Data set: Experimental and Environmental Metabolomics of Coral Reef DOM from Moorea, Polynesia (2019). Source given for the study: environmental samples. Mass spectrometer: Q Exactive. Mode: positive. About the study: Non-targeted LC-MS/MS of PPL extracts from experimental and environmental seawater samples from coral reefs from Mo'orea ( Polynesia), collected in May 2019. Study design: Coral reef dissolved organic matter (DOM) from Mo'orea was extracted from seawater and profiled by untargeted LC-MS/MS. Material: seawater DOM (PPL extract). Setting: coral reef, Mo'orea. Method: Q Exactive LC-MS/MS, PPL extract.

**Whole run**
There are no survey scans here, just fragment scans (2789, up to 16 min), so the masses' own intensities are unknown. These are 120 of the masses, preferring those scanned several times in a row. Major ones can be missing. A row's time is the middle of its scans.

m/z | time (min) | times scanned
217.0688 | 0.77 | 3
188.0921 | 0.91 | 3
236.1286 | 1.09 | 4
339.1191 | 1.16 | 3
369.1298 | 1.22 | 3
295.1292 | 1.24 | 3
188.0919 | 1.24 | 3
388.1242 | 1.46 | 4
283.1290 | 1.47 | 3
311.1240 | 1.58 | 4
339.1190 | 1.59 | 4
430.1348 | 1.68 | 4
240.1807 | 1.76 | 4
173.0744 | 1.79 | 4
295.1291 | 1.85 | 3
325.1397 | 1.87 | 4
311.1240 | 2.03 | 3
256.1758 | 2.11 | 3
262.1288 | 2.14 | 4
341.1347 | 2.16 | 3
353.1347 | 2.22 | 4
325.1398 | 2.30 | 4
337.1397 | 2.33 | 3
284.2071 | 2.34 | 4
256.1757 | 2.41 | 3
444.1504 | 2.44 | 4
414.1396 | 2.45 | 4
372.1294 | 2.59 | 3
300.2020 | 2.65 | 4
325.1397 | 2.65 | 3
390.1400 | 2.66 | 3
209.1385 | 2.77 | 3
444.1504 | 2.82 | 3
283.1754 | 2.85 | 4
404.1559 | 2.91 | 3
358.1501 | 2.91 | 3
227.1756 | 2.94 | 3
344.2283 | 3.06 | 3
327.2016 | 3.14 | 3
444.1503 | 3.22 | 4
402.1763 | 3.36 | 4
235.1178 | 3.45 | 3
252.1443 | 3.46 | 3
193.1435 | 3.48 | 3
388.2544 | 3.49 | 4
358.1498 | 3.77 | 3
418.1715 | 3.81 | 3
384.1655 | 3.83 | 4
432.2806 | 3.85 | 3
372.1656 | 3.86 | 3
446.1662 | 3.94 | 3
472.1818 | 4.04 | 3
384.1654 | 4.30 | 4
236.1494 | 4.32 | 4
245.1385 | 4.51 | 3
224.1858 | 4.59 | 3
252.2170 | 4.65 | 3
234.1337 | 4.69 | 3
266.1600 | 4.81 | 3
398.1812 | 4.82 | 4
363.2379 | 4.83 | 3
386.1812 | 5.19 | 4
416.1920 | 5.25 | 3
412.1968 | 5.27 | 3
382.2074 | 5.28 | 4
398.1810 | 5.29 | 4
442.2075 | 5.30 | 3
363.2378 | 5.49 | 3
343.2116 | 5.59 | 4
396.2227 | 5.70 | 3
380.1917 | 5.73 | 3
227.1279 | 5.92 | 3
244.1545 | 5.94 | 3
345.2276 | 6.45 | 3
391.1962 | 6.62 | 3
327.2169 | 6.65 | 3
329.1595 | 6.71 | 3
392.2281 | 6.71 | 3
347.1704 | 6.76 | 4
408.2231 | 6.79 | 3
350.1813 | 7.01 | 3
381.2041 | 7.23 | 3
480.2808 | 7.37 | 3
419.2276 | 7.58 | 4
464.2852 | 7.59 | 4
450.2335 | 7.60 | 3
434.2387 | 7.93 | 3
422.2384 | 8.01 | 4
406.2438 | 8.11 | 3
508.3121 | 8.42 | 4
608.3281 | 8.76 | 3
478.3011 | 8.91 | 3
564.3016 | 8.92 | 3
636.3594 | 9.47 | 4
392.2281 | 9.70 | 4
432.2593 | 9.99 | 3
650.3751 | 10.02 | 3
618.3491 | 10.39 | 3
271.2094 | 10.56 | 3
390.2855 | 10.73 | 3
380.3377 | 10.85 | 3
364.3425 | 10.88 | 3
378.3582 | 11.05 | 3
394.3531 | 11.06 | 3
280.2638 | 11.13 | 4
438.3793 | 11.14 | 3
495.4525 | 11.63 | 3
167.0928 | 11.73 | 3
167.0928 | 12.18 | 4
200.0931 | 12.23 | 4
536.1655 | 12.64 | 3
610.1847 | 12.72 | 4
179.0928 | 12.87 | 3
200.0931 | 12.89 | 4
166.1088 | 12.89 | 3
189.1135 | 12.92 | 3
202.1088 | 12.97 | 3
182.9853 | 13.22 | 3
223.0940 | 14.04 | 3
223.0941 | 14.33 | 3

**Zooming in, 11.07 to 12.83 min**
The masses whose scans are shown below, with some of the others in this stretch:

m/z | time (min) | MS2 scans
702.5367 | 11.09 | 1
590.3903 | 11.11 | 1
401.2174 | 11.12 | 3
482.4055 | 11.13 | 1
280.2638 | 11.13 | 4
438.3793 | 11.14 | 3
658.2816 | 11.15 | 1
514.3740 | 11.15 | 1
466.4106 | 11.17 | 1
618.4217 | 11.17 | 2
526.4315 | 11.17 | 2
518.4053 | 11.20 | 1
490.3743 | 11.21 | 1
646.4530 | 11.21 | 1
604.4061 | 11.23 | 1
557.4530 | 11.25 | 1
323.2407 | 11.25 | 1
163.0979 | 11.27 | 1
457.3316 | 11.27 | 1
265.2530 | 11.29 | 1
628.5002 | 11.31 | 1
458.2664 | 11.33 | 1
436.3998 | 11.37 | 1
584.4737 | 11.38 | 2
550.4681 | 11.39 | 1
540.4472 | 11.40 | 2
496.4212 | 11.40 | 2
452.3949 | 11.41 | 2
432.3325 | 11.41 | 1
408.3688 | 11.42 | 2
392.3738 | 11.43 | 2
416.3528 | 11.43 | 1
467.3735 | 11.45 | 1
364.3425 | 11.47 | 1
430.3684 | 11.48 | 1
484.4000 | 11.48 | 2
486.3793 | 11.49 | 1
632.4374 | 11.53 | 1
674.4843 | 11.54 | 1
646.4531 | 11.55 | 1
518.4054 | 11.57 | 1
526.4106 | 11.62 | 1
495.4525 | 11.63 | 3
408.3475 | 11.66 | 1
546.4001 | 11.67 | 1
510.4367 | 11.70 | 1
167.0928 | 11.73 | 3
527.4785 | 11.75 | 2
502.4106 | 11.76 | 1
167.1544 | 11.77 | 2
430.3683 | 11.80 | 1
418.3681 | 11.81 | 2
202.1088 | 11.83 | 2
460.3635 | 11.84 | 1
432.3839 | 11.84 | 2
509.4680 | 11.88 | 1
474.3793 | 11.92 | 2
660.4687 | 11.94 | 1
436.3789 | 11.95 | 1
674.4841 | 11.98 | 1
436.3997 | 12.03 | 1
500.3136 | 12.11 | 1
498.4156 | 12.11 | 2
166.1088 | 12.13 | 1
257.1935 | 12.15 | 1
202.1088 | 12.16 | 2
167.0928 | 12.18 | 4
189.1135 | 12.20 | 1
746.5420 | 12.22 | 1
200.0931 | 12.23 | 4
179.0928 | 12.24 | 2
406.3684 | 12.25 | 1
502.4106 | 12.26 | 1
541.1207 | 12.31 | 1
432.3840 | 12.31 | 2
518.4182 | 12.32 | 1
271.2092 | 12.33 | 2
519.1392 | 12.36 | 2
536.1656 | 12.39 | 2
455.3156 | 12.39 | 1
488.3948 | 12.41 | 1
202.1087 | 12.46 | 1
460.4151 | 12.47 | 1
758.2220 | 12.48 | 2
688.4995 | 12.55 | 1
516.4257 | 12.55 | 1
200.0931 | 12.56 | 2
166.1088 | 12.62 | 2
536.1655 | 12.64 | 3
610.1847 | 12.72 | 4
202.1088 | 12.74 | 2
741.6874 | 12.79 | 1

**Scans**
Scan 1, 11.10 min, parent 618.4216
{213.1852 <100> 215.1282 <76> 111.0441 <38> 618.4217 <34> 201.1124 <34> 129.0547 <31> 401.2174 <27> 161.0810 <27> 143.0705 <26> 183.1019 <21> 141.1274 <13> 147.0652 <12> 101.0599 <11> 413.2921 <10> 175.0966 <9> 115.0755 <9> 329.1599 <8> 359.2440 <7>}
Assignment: Ion C32H60NO10+, likely [M+NH4]+ of C32H56O10; structure open. (p = 0.85).
Assigned peaks:
- 101.0599 = C5H9O2+
- 111.0441 = C6H7O2+
- 115.0755 = C6H11O2+
- 141.1274 = C9H17O+
- 143.0705 = C7H11O3+
- 161.0810 = C7H13O4+
- 175.0966 = C8H15O4+
- 183.1019 = C10H15O3+
- 201.1124 = C10H17O4+
- 213.1852 = C13H25O2+
- 215.1282 = C11H19O4+
- 329.1599 = C16H25O7+
- 359.2440 = C19H35O6+
- 401.2174 = C20H33O8+
- 618.4217 = precursor

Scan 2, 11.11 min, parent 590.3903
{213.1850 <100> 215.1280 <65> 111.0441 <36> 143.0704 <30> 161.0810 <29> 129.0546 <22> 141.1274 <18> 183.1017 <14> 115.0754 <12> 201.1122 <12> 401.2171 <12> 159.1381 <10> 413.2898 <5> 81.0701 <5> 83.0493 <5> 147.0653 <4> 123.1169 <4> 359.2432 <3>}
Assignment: Ion C30H56NO10+, likely [M+NH4]+ of C30H52O10; structure open. (p = 0.99).
Assigned peaks:
- 81.0701 = C6H9+
- 83.0493 = C5H7O+
- 111.0441 = C6H7O2+
- 115.0754 = C6H11O2+
- 141.1274 = C9H17O+
- 143.0704 = C7H11O3+
- 159.1381 = C9H19O2+
- 161.0810 = C7H13O4+
- 183.1017 = C10H15O3+
- 201.1122 = C10H17O4+
- 213.1850 = C13H25O2+
- 215.1280 = C11H19O4+
- 401.2171 = C20H33O8+
- 413.2898 = C23H41O6+

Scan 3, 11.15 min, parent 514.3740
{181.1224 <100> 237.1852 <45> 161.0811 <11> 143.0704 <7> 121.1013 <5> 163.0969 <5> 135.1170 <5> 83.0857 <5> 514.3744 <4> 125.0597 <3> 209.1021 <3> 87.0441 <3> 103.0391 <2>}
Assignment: Best ion formula, uncertain: C28H52NO7+. (p = 0.83).
Assigned peaks:
- 83.0857 = C6H11+
- 121.1013 = C9H13+
- 135.1170 = C10H15+
- 143.0704 = C7H11O3+
- 161.0811 = C7H13O4+
- 163.0969 = C7H15O4+
- 181.1224 = C11H17O2+
- 237.1852 = C15H25O2+
- 514.3744 = precursor

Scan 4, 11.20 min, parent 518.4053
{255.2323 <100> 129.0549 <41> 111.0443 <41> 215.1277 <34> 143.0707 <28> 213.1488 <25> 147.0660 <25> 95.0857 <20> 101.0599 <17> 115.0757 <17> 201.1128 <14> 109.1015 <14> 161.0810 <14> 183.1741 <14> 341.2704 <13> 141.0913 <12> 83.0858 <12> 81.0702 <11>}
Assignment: Ion C28H56NO7+, likely [M+NH4]+ of C28H52O7; structure open. (p = 0.95). Class: Fatty Acyls.
Assigned peaks:
- 81.0702 = C6H9+
- 83.0858 = C6H11+
- 95.0857 = C7H11+
- 101.0599 = C5H9O2+
- 109.1015 = C8H13+
- 111.0443 = C6H7O2+
- 115.0757 = C6H11O2+
- 141.0913 = C8H13O2+
- 143.0707 = C7H11O3+
- 161.0810 = C7H13O4+
- 183.1741 = C12H23O+
- 201.1128 = C10H17O4+
- 213.1488 = C12H21O3+
- 215.1277 = C11H19O4+
- 255.2323 = C16H31O2+

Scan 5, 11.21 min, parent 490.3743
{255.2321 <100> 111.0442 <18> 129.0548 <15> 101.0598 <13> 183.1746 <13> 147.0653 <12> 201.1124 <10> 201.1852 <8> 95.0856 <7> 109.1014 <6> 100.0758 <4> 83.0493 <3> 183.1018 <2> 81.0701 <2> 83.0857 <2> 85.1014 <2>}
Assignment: Ion C26H52NO7+, likely [M+NH4]+ of C26H48O7; structure open. (p = 0.97).
Assigned peaks:
- 95.0856 = C7H11+
- 101.0598 = C5H9O2+
- 109.1014 = C8H13+
- 111.0442 = C6H7O2+
- 183.1746 = C12H23O+
- 201.1124 = C10H17O4+
- 201.1852 = C12H25O2+
- 255.2321 = C16H31O2+

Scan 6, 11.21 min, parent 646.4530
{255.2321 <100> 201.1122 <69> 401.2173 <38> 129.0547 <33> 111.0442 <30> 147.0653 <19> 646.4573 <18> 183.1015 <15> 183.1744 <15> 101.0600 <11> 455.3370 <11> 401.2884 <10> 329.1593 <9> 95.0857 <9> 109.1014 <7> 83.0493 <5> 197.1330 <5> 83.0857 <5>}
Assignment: Ion C34H64NO10+, likely [M+NH4]+ of C34H60O10; structure open. (p = 0.72).
Assigned peaks:
- 83.0493 = C5H7O+
- 83.0857 = C6H11+
- 95.0857 = C7H11+
- 101.0600 = C5H9O2+
- 109.1014 = C8H13+
- 111.0442 = C6H7O2+
- 183.1015 = C10H15O3+
- 183.1744 = C12H23O+
- 197.1330 = C15H17+
- 201.1122 = C10H17O4+
- 255.2321 = C16H31O2+
- 329.1593 = C16H25O7+
- 401.2173 = C20H33O8+
- 455.3370 = C26H47O6+
- 646.4573 = precursor

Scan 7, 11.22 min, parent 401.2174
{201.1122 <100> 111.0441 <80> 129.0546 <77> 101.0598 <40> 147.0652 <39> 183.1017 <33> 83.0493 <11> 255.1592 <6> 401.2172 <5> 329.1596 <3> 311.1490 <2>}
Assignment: Composition C20H33O8+; not identified further. (p = 1.00). Class: Carboxylic acids and derivatives.
Assigned peaks:
- 83.0493 = C5H7O+
- 101.0598 = C5H9O2+
- 111.0441 = C6H7O2+
- 183.1017 = C10H15O3+
- 201.1122 = C10H17O4+
- 255.1592 = C14H23O4+
- 401.2172 = precursor

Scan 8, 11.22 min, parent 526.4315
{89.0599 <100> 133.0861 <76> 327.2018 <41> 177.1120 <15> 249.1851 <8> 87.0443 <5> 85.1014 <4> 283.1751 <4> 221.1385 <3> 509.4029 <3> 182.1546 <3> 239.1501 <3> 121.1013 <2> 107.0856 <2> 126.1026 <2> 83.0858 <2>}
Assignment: Ion C27H60NO8+, likely [M+NH4]+ of C27H56O8; structure open. (p = 0.98). Class: Organooxygen compounds.
Structure candidates for C27H56O8 [M+NH4]+, most likely first:
- CCCCCCCCCCCCCOCCOCCOCCOCCOCCOCCOCCO (0.19)
- CCCCCCCCCCCC(C)OCCOCCOCCOCCOCCOCCOCCO (in silico) (0.10)
- other (0.71)
Assigned peaks:
- 85.1014 = C6H13+
- 87.0443 = C4H7O2+
- 249.1851 = C16H25O2+
- 327.2018 = C14H31O8+

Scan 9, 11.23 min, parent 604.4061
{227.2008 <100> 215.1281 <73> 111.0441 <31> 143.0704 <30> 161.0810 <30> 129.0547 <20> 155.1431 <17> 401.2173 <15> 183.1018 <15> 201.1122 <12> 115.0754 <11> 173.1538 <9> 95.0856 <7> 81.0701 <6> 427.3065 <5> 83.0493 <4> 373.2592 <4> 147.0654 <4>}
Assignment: Ion C31H58NO10+, likely [M+NH4]+ of C31H54O10; structure open. (p = 1.00).
Assigned peaks:
- 81.0701 = C6H9+
- 83.0493 = C5H7O+
- 95.0856 = C7H11+
- 111.0441 = C6H7O2+
- 115.0754 = C6H11O2+
- 143.0704 = C7H11O3+
- 155.1431 = C10H19O+
- 161.0810 = C7H13O4+
- 173.1538 = C10H21O2+
- 183.1018 = C10H15O3+
- 201.1122 = C10H17O4+
- 215.1281 = C11H19O4+
- 227.2008 = C14H27O2+
- 373.2592 = C20H37O6+
- 401.2173 = C20H33O8+
- 427.3065 = C24H43O6+

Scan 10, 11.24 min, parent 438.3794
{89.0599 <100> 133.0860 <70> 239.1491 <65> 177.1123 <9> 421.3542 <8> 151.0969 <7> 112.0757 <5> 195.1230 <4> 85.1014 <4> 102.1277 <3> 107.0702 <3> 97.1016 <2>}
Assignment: Ion C23H52NO6+, likely [M+NH4]+ of C23H48O6; structure open. (p = 0.94).
Structure candidates for C23H48O6 [M+NH4]+, most likely first:
- 2-[2-[2-[2-(2-tridecoxyethoxy)ethoxy]ethoxy]ethoxy]ethanol, CCCCCCCCCCCCCOCCOCCOCCOCCOCCO (0.22)
- CCCCCCCCCCCC(C)OCCOCCOCCOCCOCCO (in silico) (0.05)
- other (0.73)
Assigned peaks:
- 85.1014 = C6H13+
- 151.0969 = C6H15O4+
- 195.1230 = C8H19O5+
- 239.1491 = C10H23O6+

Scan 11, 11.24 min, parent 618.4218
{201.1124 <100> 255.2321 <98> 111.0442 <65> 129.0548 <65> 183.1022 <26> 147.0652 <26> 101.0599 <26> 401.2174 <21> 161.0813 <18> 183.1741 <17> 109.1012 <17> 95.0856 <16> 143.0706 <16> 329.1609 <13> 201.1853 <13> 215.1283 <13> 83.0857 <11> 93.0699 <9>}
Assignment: Ion C32H60NO10+, likely [M+NH4]+ of C32H56O10; structure open. (p = 0.99).
Assigned peaks:
- 83.0857 = C6H11+
- 93.0699 = C7H9+
- 95.0856 = C7H11+
- 101.0599 = C5H9O2+
- 109.1012 = C8H13+
- 111.0442 = C6H7O2+
- 143.0706 = C7H11O3+
- 161.0813 = C7H13O4+
- 183.1022 = C10H15O3+
- 183.1741 = C12H23O+
- 201.1124 = C10H17O4+
- 201.1853 = C12H25O2+
- 215.1283 = C11H19O4+
- 255.2321 = C16H31O2+
- 401.2174 = C20H33O8+

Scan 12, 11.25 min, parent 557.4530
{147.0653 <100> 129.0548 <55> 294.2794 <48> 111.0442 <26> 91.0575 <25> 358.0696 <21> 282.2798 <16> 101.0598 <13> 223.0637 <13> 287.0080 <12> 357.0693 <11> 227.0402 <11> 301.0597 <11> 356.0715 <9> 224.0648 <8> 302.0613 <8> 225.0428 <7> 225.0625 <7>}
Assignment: Best ion formula, uncertain: C31H61N2O6+. This ion alone may not settle the call. (p = 0.54).
Assigned peaks:
- 101.0598 = C5H9O2+
- 111.0442 = C6H7O2+
- 282.2798 = C18H36NO+
- 294.2794 = C19H36NO+

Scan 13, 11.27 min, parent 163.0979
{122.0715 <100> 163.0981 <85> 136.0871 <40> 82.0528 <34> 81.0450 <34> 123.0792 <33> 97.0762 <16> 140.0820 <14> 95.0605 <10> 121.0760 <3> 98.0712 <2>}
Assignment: Composition C8H11N4+; not identified further. (p = 1.00).
Assigned peaks:
- 81.0450 = C4H5N2+ (loss of C4H6N2)
- 95.0605 = C5H7N2+ (loss of C3H4N2)
- 97.0762 = C5H9N2+ (loss of C3H2N2)
- 122.0715 = C6H8N3+ (loss of C2H3N)
- 123.0792 = C6H9N3+•
- 136.0871 = C7H10N3+ (loss of HCN)
- 163.0981 = precursor

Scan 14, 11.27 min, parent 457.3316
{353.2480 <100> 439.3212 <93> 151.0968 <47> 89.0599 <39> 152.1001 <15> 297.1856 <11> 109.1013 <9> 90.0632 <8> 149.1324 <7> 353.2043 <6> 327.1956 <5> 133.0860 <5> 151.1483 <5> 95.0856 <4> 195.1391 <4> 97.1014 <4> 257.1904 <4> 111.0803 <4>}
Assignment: Composition C29H45O4+; not identified further. (p = 0.99).
Assigned peaks:
- 95.0856 = C7H11+
- 97.1014 = C7H13+
- 109.1013 = C8H13+
- 149.1324 = C11H17+
- 151.0968 = C6H15O4+
- 151.1483 = C11H19+
- 195.1391 = C12H19O2+
- 297.1856 = C20H25O2+
- 327.1956 = C21H27O3+
- 353.2480 = C24H33O2+
- 439.3212 = C29H43O3+ (loss of H2O)

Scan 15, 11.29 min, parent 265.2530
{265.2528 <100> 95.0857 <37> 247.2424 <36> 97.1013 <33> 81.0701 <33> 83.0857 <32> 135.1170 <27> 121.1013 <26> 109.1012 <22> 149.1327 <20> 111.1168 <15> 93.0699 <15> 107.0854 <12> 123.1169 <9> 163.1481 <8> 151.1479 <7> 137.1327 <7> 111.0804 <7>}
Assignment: Composition C18H33O+; not identified further. (p = 1.00). Class: Fatty Acyls.
Assigned peaks:
- 81.0701 = C6H9+
- 83.0857 = C6H11+
- 93.0699 = C7H9+
- 95.0857 = C7H11+
- 97.1013 = C7H13+
- 107.0854 = C8H11+
- 109.1012 = C8H13+
- 111.0804 = C7H11O+
- 111.1168 = C8H15+
- 121.1013 = C9H13+
- 123.1169 = C9H15+
- 135.1170 = C10H15+
- 137.1327 = C10H17+
- 149.1327 = C11H17+
- 151.1479 = C11H19+
- 163.1481 = C12H19+
- 247.2424 = C18H31+ (loss of H2O)
- 265.2528 = precursor

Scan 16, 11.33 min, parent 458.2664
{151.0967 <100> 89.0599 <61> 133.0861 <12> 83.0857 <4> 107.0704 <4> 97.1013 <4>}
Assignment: Low-mass fragments fit 151.0967 C6H15O4+, 133.0861 C6H13O3+, 89.0599 C4H9O2+. Commonly read as 89.0599 (polyethylene glycol unit), though other structures fit. Tentative formulas, best first: C23H41NO6P+ 0.63; C25H36N3O5+ 0.08. The first would be C23H40NO6P as [M+H]+.

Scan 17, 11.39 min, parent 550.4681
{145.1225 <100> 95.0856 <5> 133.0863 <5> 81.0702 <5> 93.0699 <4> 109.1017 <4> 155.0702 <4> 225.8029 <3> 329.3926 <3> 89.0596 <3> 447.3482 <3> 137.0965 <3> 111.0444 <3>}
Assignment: Best ion formula, uncertain: C30H64NO7+. This ion alone may not settle the call. (p = 0.76).
Assigned peaks:
- 81.0702 = C6H9+
- 93.0699 = C7H9+
- 95.0856 = C7H11+
- 109.1017 = C8H13+
- 145.1225 = C8H17O2+

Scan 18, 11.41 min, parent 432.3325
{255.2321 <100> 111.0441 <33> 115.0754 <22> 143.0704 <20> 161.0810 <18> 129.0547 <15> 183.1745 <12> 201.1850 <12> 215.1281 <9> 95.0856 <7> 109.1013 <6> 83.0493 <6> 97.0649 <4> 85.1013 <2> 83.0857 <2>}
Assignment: Ion C23H46NO6+, likely [M+NH4]+ of C23H42O6; structure open. (p = 0.99).
Assigned peaks:
- 83.0493 = C5H7O+
- 95.0856 = C7H11+
- 109.1013 = C8H13+
- 111.0441 = C6H7O2+
- 115.0754 = C6H11O2+
- 143.0704 = C7H11O3+
- 161.0810 = C7H13O4+
- 183.1745 = C12H23O+
- 201.1850 = C12H25O2+
- 215.1281 = C11H19O4+
- 255.2321 = C16H31O2+

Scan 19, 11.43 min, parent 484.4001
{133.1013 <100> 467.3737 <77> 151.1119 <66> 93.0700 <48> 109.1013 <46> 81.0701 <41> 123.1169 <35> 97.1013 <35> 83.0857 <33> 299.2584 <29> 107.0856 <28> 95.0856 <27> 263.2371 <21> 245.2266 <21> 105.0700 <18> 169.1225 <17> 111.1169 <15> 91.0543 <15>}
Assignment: Ion C28H54NO5+, likely [M+NH4]+ of C28H50O5; structure open. (p = 0.99).
Assigned peaks:
- 81.0701 = C6H9+
- 83.0857 = C6H11+
- 91.0543 = C7H7+
- 93.0700 = C7H9+
- 95.0856 = C7H11+
- 97.1013 = C7H13+
- 105.0700 = C8H9+
- 107.0856 = C8H11+
- 109.1013 = C8H13+
- 111.1169 = C8H15+
- 123.1169 = C9H15+
- 133.1013 = C10H13+
- 151.1119 = C10H15O+
- 169.1225 = C10H17O2+
- 245.2266 = C18H29+
- 263.2371 = C18H31O+
- 299.2584 = C18H35O3+
- 467.3737 = C28H51O5+ (loss of NH3)

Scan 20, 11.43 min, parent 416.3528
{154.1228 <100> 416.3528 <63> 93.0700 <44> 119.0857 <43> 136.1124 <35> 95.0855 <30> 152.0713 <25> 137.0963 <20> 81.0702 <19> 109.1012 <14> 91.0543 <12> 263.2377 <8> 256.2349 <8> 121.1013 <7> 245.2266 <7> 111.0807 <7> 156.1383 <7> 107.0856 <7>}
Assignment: Composition C27H46NO2+; not identified further. (p = 1.00).
Assigned peaks:
- 81.0702 = C6H9+
- 91.0543 = C7H7+
- 93.0700 = C7H9+
- 95.0855 = C7H11+
- 107.0856 = C8H11+
- 109.1012 = C8H13+
- 111.0807 = C7H11O+
- 119.0857 = C9H11+
- 121.1013 = C9H13+
- 136.1124 = C9H14N+
- 137.0963 = C9H13O+
- 152.0713 = C8H10NO2+
- 154.1228 = C9H16NO+
- 156.1383 = C9H18NO+
- 245.2266 = C18H29+
- 263.2377 = C18H31O+
- 416.3528 = precursor

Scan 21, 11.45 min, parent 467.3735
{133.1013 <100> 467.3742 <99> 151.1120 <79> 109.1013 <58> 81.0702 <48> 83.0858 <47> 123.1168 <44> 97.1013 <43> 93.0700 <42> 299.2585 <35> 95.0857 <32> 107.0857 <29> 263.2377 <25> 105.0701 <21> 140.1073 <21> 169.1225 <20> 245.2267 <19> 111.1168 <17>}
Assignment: Elutes with scan 19, and the two masses fit one molecule, C28H50O5, as [M+NH4]+ there and [M+H]+ here. So this ion is probably C28H51O5+.
Assigned peaks:
- 81.0702 = C6H9+
- 83.0858 = C6H11+
- 93.0700 = C7H9+
- 95.0857 = C7H11+
- 97.1013 = C7H13+
- 105.0701 = C8H9+
- 107.0857 = C8H11+
- 109.1013 = C8H13+
- 111.1168 = C8H15+
- 123.1168 = C9H15+
- 133.1013 = C10H13+
- 151.1120 = C10H15O+
- 169.1225 = C10H17O2+
- 245.2267 = C18H29+
- 263.2377 = C18H31O+
- 299.2585 = C18H35O3+
- 467.3742 = precursor

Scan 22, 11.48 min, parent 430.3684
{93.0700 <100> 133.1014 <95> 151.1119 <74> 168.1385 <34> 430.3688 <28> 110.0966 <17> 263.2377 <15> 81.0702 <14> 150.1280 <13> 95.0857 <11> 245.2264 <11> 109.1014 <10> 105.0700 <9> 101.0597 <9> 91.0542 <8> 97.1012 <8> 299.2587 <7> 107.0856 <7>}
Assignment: Composition C28H48NO2+; not identified further. (p = 1.00).
Assigned peaks:
- 81.0702 = C6H9+
- 91.0542 = C7H7+
- 93.0700 = C7H9+
- 95.0857 = C7H11+
- 97.1012 = C7H13+
- 101.0597 = C5H9O2+
- 105.0700 = C8H9+
- 107.0856 = C8H11+
- 109.1014 = C8H13+
- 110.0966 = C7H12N+
- 133.1014 = C10H13+
- 150.1280 = C10H16N+
- 151.1119 = C10H15O+
- 168.1385 = C10H18NO+
- 245.2264 = C18H29+
- 263.2377 = C18H31O+
- 430.3688 = precursor

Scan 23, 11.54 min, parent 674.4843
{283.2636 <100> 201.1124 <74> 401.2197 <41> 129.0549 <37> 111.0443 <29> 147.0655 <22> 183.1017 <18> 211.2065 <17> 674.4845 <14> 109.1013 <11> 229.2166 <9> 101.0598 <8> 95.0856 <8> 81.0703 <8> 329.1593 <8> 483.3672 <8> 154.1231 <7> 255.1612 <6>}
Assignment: Ion C36H68NO10+, likely [M+NH4]+ of C36H64O10; structure open. (p = 0.71).
Assigned peaks:
- 81.0703 = C6H9+
- 95.0856 = C7H11+
- 101.0598 = C5H9O2+
- 109.1013 = C8H13+
- 111.0443 = C6H7O2+
- 154.1231 = C9H16NO+
- 183.1017 = C10H15O3+
- 201.1124 = C10H17O4+
- 211.2065 = C14H27O+
- 229.2166 = C14H29O2+
- 283.2636 = C18H35O2+
- 329.1593 = C16H25O7+
- 483.3672 = C28H51O6+
- 674.4845 = precursor

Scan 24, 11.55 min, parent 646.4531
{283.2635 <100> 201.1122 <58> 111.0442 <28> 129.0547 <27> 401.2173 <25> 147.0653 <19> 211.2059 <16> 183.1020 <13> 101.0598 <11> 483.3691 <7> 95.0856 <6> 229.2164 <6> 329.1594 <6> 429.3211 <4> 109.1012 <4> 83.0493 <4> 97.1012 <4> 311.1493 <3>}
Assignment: Ion C34H64NO10+, likely [M+NH4]+ of C34H60O10; structure open. (p = 0.99).
Assigned peaks:
- 95.0856 = C7H11+
- 101.0598 = C5H9O2+
- 109.1012 = C8H13+
- 111.0442 = C6H7O2+
- 183.1020 = C10H15O3+
- 201.1122 = C10H17O4+
- 211.2059 = C14H27O+
- 229.2164 = C14H29O2+
- 283.2635 = C18H35O2+
- 329.1594 = C16H25O7+
- 401.2173 = C20H33O8+
- 429.3211 = C24H45O6+
- 483.3691 = C28H51O6+

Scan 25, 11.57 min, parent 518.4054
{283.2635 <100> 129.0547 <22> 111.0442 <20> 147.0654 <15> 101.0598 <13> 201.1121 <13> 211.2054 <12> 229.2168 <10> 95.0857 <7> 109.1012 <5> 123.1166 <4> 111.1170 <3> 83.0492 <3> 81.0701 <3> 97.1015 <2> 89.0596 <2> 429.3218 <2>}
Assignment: Ion C28H56NO7+, likely [M+NH4]+ of C28H52O7; structure open. (p = 0.98).
Assigned peaks:
- 95.0857 = C7H11+
- 101.0598 = C5H9O2+
- 109.1012 = C8H13+
- 111.0442 = C6H7O2+
- 201.1121 = C10H17O4+
- 211.2054 = C14H27O+
- 229.2168 = C14H29O2+
- 283.2635 = C18H35O2+

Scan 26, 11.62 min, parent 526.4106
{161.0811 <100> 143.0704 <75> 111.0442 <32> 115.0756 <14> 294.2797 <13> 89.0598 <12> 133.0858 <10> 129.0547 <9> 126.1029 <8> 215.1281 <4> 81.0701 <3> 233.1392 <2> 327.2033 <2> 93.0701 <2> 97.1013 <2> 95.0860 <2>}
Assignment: Composition C30H56NO6+; not identified further. This ion alone may not settle the call. (p = 0.95).
Assigned peaks:
- 111.0442 = C6H7O2+
- 115.0756 = C6H11O2+
- 143.0704 = C7H11O3+
- 161.0811 = C7H13O4+
- 294.2797 = C19H36NO+

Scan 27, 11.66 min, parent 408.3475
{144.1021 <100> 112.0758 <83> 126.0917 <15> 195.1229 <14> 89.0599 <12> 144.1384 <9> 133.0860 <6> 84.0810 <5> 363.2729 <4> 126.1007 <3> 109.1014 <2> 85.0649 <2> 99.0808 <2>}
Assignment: Composition C25H46NO3+; not identified further. (p = 0.93).
Assigned peaks:
- 84.0810 = C5H10N+
- 112.0758 = C6H10NO+
- 126.0917 = C7H12NO+
- 144.1021 = C7H14NO2+
- 144.1384 = C8H18NO+

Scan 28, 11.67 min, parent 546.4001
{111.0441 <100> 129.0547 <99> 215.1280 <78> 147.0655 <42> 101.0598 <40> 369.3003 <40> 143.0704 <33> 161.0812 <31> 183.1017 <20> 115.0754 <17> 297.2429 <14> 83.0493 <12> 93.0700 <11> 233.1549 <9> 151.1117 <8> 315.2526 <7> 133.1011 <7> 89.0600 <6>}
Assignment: Ion C29H56NO8+, likely [M+NH4]+ of C29H52O8; structure open. (p = 1.00).
Assigned peaks:
- 83.0493 = C5H7O+
- 93.0700 = C7H9+
- 101.0598 = C5H9O2+
- 111.0441 = C6H7O2+
- 115.0754 = C6H11O2+
- 133.1011 = C10H13+
- 143.0704 = C7H11O3+
- 151.1117 = C10H15O+
- 161.0812 = C7H13O4+
- 183.1017 = C10H15O3+
- 215.1280 = C11H19O4+
- 297.2429 = C18H33O3+
- 315.2526 = C18H35O4+
- 369.3003 = C22H41O4+

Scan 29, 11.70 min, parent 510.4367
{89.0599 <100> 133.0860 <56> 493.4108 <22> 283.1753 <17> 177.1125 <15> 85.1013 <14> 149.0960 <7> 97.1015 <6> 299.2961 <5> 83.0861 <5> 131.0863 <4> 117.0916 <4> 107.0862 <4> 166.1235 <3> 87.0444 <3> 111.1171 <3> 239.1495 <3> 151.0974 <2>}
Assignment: Ion C27H60NO7+, likely [M+NH4]+ of C27H56O7; structure open. (p = 0.97). Class: Organooxygen compounds.
Structure candidates for C27H56O7 [M+NH4]+, most likely first:
- CCCCCCCCCCCCCCCOCCOCCOCCOCCOCCOCCO (0.50)
- other (0.50)
Assigned peaks:
- 83.0861 = C6H11+
- 85.1013 = C6H13+
- 97.1015 = C7H13+
- 117.0916 = C6H13O2+
- 131.0863 = C10H11+
- 149.0960 = C10H13O+
- 283.1753 = C12H27O7+
- 493.4108 = C27H57O7+ (loss of NH3)

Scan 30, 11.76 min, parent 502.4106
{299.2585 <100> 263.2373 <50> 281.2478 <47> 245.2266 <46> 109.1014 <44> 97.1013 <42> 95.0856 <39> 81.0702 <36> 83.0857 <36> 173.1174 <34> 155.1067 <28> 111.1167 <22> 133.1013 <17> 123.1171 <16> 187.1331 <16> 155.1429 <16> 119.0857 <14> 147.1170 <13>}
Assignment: Composition C28H56NO6+; not identified further. (p = 0.95).
Assigned peaks:
- 81.0702 = C6H9+
- 83.0857 = C6H11+
- 95.0856 = C7H11+
- 97.1013 = C7H13+
- 109.1014 = C8H13+
- 111.1167 = C8H15+
- 119.0857 = C9H11+
- 123.1171 = C9H15+
- 133.1013 = C10H13+
- 147.1170 = C11H15+
- 155.1067 = C9H15O2+
- 155.1429 = C10H19O+
- 173.1174 = C9H17O3+
- 187.1331 = C10H19O3+
- 245.2266 = C18H29+
- 263.2373 = C18H31O+
- 281.2478 = C18H33O2+
- 299.2585 = C18H35O3+

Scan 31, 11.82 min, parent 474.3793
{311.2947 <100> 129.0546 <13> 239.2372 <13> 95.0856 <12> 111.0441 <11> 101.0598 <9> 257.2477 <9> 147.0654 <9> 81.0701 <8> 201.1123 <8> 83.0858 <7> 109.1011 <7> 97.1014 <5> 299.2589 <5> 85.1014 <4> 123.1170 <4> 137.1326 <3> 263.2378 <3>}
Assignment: Best ion formula, uncertain: C26H52NO6+. (p = 0.51).
Assigned peaks:
- 81.0701 = C6H9+
- 83.0858 = C6H11+
- 85.1014 = C6H13+
- 95.0856 = C7H11+
- 97.1014 = C7H13+
- 101.0598 = C5H9O2+
- 109.1011 = C8H13+
- 111.0441 = C6H7O2+
- 201.1123 = C10H17O4+
- 239.2372 = C16H31O+
- 257.2477 = C16H33O2+
- 299.2589 = C18H35O3+
- 311.2947 = C20H39O2+

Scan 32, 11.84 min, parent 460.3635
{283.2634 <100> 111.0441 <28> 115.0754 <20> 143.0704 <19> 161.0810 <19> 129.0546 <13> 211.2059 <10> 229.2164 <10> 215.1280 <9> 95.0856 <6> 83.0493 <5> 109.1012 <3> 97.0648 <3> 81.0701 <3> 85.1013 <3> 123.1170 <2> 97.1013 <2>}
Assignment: Ion C25H50NO6+, likely [M+NH4]+ of C25H46O6; structure open. (p = 0.99). Class: Fatty Acyls.
Assigned peaks:
- 83.0493 = C5H7O+
- 95.0856 = C7H11+
- 111.0441 = C6H7O2+
- 115.0754 = C6H11O2+
- 143.0704 = C7H11O3+
- 161.0810 = C7H13O4+
- 211.2059 = C14H27O+
- 215.1280 = C11H19O4+
- 229.2164 = C14H29O2+
- 283.2634 = C18H35O2+

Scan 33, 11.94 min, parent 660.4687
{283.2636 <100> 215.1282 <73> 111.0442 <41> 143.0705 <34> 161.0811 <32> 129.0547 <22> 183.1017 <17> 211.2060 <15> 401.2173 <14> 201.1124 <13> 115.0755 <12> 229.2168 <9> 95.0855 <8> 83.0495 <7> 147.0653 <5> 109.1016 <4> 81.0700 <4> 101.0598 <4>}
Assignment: Ion C35H66NO10+, likely [M+NH4]+ of C35H62O10; structure open. (p = 0.99).
Assigned peaks:
- 81.0700 = C6H9+
- 83.0495 = C5H7O+
- 95.0855 = C7H11+
- 109.1016 = C8H13+
- 111.0442 = C6H7O2+
- 115.0755 = C6H11O2+
- 143.0705 = C7H11O3+
- 161.0811 = C7H13O4+
- 183.1017 = C10H15O3+
- 201.1124 = C10H17O4+
- 211.2060 = C14H27O+
- 215.1282 = C11H19O4+
- 229.2168 = C14H29O2+
- 283.2636 = C18H35O2+
- 401.2173 = C20H33O8+

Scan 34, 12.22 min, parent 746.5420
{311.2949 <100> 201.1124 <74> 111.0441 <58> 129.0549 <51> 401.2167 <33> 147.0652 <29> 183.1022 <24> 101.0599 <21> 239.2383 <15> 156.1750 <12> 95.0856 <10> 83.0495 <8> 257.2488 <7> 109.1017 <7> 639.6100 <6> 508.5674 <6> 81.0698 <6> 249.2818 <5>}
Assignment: Tentative formulas, best first: C40H76NO11+ 0.77. Assuming C40H76NO11+: assigned ions: 401.2167 C20H33O8+, 311.2949 C20H39O2+, 201.1124 C10H17O4+, 183.1022 C10H15O3+, 156.1750 C10H22N+, 111.0441 C6H7O2+, 109.1017 C8H13+, 101.0599 C5H9O2+, 95.0856 C7H11+, 83.0495 C5H7O+, 81.0698 C6H9+.

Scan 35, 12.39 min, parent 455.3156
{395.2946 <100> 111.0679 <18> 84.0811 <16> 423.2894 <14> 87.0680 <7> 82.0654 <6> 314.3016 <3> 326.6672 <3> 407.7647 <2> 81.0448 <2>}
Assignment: Neutral losses: CH4O to 423.2894, C2H4O2 to 395.2946. Low-mass fragments fit 84.0811 C5H10N+, 82.0654 C5H8N+. Commonly read as 84.0811 (lysine or pipecolate immonium), though other structures fit.

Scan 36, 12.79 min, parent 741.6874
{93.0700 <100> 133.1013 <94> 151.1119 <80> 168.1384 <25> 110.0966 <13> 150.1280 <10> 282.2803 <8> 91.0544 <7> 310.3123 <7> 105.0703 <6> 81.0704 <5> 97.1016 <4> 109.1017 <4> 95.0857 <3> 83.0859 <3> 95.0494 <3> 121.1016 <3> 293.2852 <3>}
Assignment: Tentative formulas, best first: C48H89N2O3+ 0.64. The first would be C48H88N2O3 as [M+H]+. Assuming C48H89N2O3+: fragment formulas: 282.2803 C18H36NO+, 168.1384 C10H18NO+, 151.1119 C10H15O+, 150.1280 C10H16N+, 133.1013 C10H13+, 110.0966 C7H12N+, 105.0703 C8H9+, 97.1016 C7H13+, 93.0700 C7H9+, 91.0544 C7H7+, 81.0704 C6H9+.

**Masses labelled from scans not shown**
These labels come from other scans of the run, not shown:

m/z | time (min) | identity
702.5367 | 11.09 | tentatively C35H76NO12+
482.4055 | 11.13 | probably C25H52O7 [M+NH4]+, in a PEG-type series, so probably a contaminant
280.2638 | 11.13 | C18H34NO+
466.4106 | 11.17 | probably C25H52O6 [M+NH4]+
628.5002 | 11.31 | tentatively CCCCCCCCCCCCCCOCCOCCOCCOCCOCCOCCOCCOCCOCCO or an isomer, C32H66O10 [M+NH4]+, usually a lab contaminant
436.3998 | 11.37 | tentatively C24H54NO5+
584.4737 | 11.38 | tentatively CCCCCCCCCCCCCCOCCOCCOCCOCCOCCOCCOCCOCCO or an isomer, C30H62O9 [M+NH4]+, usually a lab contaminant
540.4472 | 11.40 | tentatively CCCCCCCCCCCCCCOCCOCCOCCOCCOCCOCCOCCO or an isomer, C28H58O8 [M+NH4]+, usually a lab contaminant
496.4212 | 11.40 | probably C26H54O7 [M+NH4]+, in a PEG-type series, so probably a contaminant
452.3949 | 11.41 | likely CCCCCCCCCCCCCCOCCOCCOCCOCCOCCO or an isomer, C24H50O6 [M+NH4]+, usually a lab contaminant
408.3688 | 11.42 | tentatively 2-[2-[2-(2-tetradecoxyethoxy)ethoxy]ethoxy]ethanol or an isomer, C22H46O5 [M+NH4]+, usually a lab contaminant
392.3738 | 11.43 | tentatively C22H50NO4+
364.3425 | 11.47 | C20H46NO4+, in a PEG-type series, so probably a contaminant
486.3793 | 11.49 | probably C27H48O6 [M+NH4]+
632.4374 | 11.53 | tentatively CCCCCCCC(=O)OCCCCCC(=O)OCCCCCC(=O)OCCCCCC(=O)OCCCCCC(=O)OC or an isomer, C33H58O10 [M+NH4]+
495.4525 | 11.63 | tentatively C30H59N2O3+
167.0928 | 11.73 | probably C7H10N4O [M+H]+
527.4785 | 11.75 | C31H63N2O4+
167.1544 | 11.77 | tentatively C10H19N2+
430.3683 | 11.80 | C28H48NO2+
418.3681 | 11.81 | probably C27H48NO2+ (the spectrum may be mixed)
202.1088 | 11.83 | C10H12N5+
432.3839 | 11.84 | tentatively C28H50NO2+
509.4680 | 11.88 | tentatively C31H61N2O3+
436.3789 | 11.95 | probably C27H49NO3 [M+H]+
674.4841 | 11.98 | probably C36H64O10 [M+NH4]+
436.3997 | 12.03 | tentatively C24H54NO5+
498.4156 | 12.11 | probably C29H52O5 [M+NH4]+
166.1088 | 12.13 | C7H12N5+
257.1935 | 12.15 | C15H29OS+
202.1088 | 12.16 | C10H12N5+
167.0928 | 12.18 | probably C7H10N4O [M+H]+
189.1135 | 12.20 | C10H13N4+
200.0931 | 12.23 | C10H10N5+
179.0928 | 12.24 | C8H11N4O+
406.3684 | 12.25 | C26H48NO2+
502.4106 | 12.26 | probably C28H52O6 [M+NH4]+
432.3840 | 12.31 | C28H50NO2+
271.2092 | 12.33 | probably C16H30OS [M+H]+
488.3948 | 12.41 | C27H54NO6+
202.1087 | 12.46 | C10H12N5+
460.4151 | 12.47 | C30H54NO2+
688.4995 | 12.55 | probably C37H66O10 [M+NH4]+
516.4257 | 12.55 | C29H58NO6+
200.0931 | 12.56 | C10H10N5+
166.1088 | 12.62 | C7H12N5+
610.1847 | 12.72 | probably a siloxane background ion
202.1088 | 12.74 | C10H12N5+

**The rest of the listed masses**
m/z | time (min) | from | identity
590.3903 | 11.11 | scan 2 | probably C30H52O10 [M+NH4]+
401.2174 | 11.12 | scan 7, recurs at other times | C20H33O8+ (perhaps background, or a peak's tail)
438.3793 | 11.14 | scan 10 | probably C23H48O6 [M+NH4]+, in a PEG-type series, so probably a contaminant
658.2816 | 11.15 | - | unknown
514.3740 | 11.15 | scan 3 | tentatively C28H52NO7+
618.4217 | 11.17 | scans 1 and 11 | probably C32H56O10 [M+NH4]+
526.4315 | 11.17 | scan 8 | probably C27H56O8 [M+NH4]+, in a PEG-type series, so probably a contaminant
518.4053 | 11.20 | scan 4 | probably C28H52O7 [M+NH4]+
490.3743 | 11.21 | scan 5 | probably C26H48O7 [M+NH4]+
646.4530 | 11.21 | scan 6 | probably C34H60O10 [M+NH4]+
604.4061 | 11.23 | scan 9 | probably C31H54O10 [M+NH4]+
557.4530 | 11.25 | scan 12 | tentatively C31H61N2O6+
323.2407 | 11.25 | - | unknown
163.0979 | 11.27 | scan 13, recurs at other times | C8H11N4+ (perhaps background, or a peak's tail)
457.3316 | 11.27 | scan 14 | C29H45O4+
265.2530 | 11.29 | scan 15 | C18H33O+
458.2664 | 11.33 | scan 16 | unknown
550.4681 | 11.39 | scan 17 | tentatively C30H64NO7+
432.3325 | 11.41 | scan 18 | probably C23H42O6 [M+NH4]+
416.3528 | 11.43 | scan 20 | C27H46NO2+
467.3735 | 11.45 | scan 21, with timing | probably [M+H]+ of the molecule that gives 484.4000 (C28H50O5)
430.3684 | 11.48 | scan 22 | C28H48NO2+
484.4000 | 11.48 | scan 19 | probably C28H50O5 [M+NH4]+
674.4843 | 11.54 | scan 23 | probably C36H64O10 [M+NH4]+
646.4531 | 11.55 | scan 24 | probably C34H60O10 [M+NH4]+
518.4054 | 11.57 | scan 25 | probably C28H52O7 [M+NH4]+
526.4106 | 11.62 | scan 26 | probably C30H56NO6+
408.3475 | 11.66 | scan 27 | C25H46NO3+
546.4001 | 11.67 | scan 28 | probably C29H52O8 [M+NH4]+
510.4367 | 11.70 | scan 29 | probably C27H56O7 [M+NH4]+
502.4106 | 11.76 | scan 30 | C28H56NO6+
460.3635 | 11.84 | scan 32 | probably C25H46O6 [M+NH4]+
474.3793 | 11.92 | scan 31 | tentatively C26H52NO6+
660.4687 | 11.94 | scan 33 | probably C35H62O10 [M+NH4]+
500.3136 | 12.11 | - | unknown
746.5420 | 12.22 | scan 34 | unknown
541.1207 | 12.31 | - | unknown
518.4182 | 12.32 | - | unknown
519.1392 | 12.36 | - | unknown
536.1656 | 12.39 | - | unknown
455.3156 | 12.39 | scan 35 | unknown
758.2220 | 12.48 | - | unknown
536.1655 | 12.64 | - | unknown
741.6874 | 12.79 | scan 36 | unknown

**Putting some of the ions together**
- At 11.48 min, 2 masses probably come from one molecule, C28H50O5: 484.4000 [M+NH4]+ and 467.3735 [M+H]+.